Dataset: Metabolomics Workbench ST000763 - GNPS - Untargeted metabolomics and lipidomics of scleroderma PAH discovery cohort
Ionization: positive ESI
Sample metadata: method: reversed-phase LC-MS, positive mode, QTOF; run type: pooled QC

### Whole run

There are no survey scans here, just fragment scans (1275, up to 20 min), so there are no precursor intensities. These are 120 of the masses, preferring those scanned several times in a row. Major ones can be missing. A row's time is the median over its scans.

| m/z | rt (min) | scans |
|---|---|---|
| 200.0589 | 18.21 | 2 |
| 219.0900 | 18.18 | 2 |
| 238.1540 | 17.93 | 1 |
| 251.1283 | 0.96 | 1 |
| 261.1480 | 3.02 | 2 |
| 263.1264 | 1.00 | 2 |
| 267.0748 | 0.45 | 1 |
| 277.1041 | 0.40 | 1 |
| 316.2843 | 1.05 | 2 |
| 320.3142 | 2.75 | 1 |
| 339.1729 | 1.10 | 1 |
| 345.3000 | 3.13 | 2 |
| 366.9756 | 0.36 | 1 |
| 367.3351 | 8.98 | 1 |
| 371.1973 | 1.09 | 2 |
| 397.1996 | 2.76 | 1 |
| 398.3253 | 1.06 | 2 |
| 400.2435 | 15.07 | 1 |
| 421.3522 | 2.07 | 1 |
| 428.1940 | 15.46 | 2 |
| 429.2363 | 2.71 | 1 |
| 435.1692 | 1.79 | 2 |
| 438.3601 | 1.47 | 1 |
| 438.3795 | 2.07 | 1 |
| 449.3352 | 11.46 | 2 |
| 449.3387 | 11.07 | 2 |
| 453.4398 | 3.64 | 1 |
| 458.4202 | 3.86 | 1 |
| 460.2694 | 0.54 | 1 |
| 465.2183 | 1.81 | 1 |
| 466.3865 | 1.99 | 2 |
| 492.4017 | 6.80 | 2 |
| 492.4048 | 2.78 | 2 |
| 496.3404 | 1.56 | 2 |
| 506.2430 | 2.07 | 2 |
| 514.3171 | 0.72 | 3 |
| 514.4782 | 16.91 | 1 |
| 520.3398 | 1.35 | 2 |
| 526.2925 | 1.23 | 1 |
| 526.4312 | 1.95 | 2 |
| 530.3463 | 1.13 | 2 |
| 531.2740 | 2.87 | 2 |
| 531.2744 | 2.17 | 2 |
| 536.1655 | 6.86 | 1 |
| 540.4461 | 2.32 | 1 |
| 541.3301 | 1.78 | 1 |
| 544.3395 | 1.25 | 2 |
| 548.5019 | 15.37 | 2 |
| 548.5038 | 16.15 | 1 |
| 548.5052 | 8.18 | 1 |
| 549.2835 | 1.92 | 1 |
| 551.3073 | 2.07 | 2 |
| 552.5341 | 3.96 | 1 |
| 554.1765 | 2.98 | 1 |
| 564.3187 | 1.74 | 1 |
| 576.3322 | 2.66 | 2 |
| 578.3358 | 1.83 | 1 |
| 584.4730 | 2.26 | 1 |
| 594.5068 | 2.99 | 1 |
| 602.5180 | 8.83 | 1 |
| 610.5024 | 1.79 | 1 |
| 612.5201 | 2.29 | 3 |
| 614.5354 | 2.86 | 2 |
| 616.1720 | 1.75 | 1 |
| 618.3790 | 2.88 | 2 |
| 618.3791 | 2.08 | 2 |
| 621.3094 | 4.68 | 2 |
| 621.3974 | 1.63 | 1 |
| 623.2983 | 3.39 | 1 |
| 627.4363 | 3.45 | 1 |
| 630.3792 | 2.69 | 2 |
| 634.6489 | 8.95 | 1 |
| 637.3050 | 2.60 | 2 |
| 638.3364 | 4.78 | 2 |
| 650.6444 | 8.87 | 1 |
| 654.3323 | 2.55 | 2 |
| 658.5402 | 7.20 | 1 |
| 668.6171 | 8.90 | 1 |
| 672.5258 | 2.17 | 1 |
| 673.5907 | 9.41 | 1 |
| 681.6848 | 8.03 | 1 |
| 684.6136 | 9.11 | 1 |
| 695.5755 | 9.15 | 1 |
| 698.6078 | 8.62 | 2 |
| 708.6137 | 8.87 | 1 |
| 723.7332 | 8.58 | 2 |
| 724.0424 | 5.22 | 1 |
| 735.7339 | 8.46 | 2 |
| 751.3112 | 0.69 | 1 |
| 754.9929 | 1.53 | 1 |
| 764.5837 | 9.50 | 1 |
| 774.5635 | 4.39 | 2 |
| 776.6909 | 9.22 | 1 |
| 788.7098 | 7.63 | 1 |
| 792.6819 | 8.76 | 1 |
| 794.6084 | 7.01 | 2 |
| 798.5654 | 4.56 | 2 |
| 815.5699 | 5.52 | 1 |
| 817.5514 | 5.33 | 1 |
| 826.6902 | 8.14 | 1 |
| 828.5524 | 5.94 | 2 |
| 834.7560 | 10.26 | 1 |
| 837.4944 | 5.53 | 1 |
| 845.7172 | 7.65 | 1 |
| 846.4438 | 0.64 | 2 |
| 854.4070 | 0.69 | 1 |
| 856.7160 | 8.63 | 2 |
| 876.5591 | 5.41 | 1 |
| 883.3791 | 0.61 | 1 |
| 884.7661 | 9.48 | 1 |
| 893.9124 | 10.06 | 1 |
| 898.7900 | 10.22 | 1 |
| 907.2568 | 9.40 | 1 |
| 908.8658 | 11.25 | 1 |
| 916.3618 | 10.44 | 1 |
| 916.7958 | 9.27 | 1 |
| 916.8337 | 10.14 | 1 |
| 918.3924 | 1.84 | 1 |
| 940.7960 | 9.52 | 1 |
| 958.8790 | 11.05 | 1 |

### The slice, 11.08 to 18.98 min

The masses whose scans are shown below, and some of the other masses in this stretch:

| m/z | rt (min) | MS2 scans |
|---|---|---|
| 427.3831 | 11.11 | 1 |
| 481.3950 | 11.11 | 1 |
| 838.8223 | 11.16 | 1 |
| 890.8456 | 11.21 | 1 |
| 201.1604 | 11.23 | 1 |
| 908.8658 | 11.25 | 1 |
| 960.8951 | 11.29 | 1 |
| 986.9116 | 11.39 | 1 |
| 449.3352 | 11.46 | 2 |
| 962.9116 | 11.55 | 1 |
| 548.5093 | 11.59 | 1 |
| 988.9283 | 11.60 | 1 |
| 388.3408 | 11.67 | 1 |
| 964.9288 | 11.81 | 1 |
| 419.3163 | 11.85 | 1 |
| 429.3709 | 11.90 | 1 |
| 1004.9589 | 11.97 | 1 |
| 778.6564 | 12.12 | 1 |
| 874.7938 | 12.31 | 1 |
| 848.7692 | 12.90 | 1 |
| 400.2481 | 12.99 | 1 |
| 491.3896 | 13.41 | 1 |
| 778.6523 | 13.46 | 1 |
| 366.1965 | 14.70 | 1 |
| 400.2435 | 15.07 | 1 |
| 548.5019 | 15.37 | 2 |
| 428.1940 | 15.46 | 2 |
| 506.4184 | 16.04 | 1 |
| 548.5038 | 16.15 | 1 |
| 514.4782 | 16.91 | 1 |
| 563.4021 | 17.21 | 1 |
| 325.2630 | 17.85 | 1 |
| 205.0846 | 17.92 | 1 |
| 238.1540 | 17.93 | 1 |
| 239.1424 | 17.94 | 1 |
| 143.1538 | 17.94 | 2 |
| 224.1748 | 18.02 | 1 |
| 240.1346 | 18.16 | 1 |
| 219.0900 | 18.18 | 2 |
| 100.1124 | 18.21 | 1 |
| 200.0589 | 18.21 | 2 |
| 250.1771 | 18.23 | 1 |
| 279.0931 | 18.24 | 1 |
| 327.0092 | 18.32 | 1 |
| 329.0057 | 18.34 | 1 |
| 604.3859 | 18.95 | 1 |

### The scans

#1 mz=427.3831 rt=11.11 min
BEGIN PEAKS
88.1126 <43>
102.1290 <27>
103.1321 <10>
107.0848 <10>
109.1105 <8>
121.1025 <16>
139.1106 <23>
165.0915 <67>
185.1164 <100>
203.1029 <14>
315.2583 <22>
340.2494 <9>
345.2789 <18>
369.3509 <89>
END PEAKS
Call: Small ions: 107.0848 C8H11+, 88.1126 C5H14N+.

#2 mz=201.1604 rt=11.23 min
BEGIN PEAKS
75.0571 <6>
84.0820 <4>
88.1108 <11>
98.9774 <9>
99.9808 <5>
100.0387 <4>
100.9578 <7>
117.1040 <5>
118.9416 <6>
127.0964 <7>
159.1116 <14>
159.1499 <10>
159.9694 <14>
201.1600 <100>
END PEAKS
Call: Mass differences fit C2H2O to 159.1499. Small ions: 159.1499 C8H19N2O+, 100.0387 C4H6NO2+.

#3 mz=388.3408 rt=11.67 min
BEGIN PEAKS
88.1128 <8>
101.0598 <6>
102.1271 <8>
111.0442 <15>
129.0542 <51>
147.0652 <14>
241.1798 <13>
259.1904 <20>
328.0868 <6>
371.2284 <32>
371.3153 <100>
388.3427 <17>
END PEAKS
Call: Mass differences fit NH3 to 371.3153. [M+NH4]+ of C22H42O4, probably Di(2-ethylhexyl) adipate, CCCCC(CC)COC(=O)CCCCC(=O)OCC(CC)CCCC. Estimated probability 0.83. Class: Fatty Acyls.
Possible structures for C22H42O4 [M+NH4]+ (probability):
- Di(2-ethylhexyl) adipate, CCCCC(CC)COC(=O)CCCCC(=O)OCC(CC)CCCC (0.83)
- Dioctyl adipate, CCCCCCCCOC(=O)CCCCC(=O)OCCCCCCCC (0.07)
- something else (0.10)

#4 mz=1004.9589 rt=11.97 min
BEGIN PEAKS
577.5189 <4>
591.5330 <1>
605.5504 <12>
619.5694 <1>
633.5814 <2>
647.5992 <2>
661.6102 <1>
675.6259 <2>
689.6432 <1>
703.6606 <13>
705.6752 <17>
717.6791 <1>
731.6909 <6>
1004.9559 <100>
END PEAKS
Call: triacylglycerol; TG 61:1; C64H122O6; [M+NH4]+. Sum composition; the individual chains are not resolved.

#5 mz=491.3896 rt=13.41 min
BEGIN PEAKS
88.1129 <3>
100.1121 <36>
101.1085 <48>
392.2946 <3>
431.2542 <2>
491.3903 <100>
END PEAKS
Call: Small ions: 100.1121 C6H14N+, 88.1129 C5H14N+.

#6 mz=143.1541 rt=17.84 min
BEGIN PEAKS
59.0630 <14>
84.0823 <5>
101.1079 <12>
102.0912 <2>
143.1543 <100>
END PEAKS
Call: Mass differences fit C3H6 to 101.1079. Likely formula C8H18N2 ([M+H]+, ion C8H19N2+).

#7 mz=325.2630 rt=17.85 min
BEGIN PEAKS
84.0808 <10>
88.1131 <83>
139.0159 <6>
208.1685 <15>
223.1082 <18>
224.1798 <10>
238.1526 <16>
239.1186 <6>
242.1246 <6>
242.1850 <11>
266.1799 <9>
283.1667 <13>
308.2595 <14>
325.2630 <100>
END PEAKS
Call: Small ions: 88.1131 C5H14N+, 84.0808 C5H10N+.

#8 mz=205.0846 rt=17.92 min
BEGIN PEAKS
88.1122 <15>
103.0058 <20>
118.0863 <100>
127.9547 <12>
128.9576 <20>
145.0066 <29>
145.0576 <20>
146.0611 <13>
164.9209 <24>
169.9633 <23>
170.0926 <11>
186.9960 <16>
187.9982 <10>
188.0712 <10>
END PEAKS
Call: Small ions: 88.1122 C5H14N+.

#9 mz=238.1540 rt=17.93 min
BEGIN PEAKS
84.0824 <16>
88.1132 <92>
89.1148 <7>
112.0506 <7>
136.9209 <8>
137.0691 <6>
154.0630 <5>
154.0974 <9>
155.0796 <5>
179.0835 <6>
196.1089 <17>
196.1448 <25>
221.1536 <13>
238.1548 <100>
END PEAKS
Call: Tentative composition C12H20N3O2+. Another ion of the same compound would help confirm this.

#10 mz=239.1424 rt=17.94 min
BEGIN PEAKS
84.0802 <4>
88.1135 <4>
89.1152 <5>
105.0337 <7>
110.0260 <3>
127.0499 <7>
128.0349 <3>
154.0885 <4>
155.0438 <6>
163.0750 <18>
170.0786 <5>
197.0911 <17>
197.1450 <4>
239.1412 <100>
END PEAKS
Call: No confident match or formula.

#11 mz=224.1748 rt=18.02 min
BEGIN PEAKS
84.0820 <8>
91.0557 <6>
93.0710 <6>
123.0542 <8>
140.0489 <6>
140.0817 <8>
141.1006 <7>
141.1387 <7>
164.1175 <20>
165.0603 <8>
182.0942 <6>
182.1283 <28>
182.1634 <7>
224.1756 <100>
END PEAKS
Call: Mass differences fit C2H2O to 182.1634, C3H6 to 182.1283. Small ions: 164.1175 C9H14N3+, 141.1387 C8H17N2+, 140.0817 C6H10N3O+.

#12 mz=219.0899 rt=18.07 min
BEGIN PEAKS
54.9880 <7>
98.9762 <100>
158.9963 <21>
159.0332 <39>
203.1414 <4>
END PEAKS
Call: Likely metal adduct ion. Estimated probability 0.71.

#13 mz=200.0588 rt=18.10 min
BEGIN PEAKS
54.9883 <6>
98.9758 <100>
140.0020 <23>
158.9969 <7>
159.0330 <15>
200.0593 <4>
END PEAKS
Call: Likely calcium adduct ion: CaC7H14NO3+. Estimated probability 0.58.

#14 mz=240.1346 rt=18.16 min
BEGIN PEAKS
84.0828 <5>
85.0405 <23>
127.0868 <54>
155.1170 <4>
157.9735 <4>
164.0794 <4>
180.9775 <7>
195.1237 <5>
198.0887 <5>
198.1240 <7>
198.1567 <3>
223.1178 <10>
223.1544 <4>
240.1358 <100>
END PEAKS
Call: Mass differences fit C2H2O to 198.1240. Small ions: 127.0868 C6H11N2O+, 85.0405 C3H5N2O+.

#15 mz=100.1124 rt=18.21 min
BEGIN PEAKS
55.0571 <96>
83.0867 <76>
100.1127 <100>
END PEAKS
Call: Mass differences fit NH3 to 83.0867. Composition C6H14N+; not identified further.

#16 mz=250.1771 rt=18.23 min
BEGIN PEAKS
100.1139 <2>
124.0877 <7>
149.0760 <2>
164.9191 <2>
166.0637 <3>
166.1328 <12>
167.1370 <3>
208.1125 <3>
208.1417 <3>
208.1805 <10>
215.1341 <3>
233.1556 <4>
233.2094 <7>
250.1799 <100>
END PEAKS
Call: Unknown.

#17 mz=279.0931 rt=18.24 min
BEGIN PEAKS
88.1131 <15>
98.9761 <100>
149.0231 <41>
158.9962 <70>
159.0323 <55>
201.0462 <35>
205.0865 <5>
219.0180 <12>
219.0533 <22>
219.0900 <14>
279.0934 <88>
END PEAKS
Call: Mass differences fit C6H6 to 201.0462. Composition C18H16OP+; not identified further. Some main peaks are unassigned, so the spectrum may be mixed.

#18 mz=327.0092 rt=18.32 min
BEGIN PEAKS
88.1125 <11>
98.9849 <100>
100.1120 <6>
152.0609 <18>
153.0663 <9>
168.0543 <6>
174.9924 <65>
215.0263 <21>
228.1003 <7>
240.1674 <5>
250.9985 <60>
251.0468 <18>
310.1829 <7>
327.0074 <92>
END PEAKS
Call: Tentative composition C9H19Cl3O4P+. This scan alone may not settle the call.

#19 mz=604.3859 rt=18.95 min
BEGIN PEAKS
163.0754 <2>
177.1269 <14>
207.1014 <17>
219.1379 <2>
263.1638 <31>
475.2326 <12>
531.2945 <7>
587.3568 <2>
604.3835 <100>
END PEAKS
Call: [M+NH4]+ of C34H50O8; best candidate, uncertain: Cc1cc(CCC(=O)OCCOCCOCCOC(=O)CCc2cc(C)c(O)c(C(C)(C)C)c2)cc(C(C)(C)C)c1O. Estimated probability 0.68.
Possible structures for C34H50O8 [M+NH4]+ (probability):
- Cc1cc(CCC(=O)OCCOCCOCCOC(=O)CCc2cc(C)c(O)c(C(C)(C)C)c2)cc(C(C)(C)C)c1O (0.68)
- Cc1cc(O)c(C(C)(C)C)cc1CCC(=O)OCCOCCOCCOC(=O)CCc1cc(C(C)(C)C)c(O)cc1C (0.05)
- something else (0.27)

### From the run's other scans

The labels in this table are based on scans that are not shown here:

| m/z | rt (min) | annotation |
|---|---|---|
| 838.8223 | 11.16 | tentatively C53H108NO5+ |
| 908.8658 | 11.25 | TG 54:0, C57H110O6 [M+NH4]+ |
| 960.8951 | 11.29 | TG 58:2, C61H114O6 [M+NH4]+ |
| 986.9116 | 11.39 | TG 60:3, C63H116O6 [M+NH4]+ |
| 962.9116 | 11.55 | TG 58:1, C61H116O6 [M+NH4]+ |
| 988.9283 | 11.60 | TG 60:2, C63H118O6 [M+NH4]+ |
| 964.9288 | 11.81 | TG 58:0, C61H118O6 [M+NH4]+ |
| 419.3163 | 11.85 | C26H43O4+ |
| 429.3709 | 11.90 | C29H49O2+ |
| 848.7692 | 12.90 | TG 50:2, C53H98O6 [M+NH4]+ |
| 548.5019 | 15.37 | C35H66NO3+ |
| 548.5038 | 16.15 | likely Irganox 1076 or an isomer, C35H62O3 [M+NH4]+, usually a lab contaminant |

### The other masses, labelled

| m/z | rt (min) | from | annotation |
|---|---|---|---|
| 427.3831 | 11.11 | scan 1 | not assigned |
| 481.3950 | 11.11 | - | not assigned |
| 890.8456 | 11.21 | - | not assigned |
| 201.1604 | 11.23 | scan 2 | not assigned |
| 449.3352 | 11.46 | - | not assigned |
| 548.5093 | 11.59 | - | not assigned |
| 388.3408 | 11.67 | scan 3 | likely Di(2-ethylhexyl) adipate, C22H42O4 [M+NH4]+, usually a lab contaminant |
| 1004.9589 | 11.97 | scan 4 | TG 61:1, C64H122O6 [M+NH4]+ |
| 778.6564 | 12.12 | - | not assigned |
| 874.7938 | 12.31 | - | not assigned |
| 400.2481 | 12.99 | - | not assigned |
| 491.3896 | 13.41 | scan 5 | not assigned |
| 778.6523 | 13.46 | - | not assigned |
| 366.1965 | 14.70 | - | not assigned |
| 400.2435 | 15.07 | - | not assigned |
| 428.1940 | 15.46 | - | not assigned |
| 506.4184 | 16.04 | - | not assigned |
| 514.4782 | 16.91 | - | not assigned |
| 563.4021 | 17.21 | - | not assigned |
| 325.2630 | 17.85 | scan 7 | not assigned |
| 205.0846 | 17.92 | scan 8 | not assigned |
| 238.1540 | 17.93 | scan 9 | tentatively C12H20N3O2+ |
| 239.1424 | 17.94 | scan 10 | not assigned |
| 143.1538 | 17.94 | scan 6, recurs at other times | probably C8H18N2 [M+H]+ (perhaps background, or a peak's tail) |
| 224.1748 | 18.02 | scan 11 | not assigned |
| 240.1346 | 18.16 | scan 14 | not assigned |
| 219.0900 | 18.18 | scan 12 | probably a metal adduct ion |
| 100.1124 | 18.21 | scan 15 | probably C6H14N+ |
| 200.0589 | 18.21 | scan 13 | probably a calcium adduct ion |
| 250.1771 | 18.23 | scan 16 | not assigned |
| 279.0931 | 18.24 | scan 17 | probably C18H16OP+ (the spectrum may be mixed) |
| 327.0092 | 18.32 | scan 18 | tentatively C9H19Cl3O4P+ |
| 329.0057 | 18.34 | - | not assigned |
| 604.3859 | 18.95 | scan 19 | tentatively Cc1cc(CCC(=O)OCCOCCOCCOC(=O)CCc2cc(C)c(O)c(C(C)(C)C)c2)cc(C(C)(C)C)c1O, C34H50O8 [M+NH4]+, usually a lab contaminant |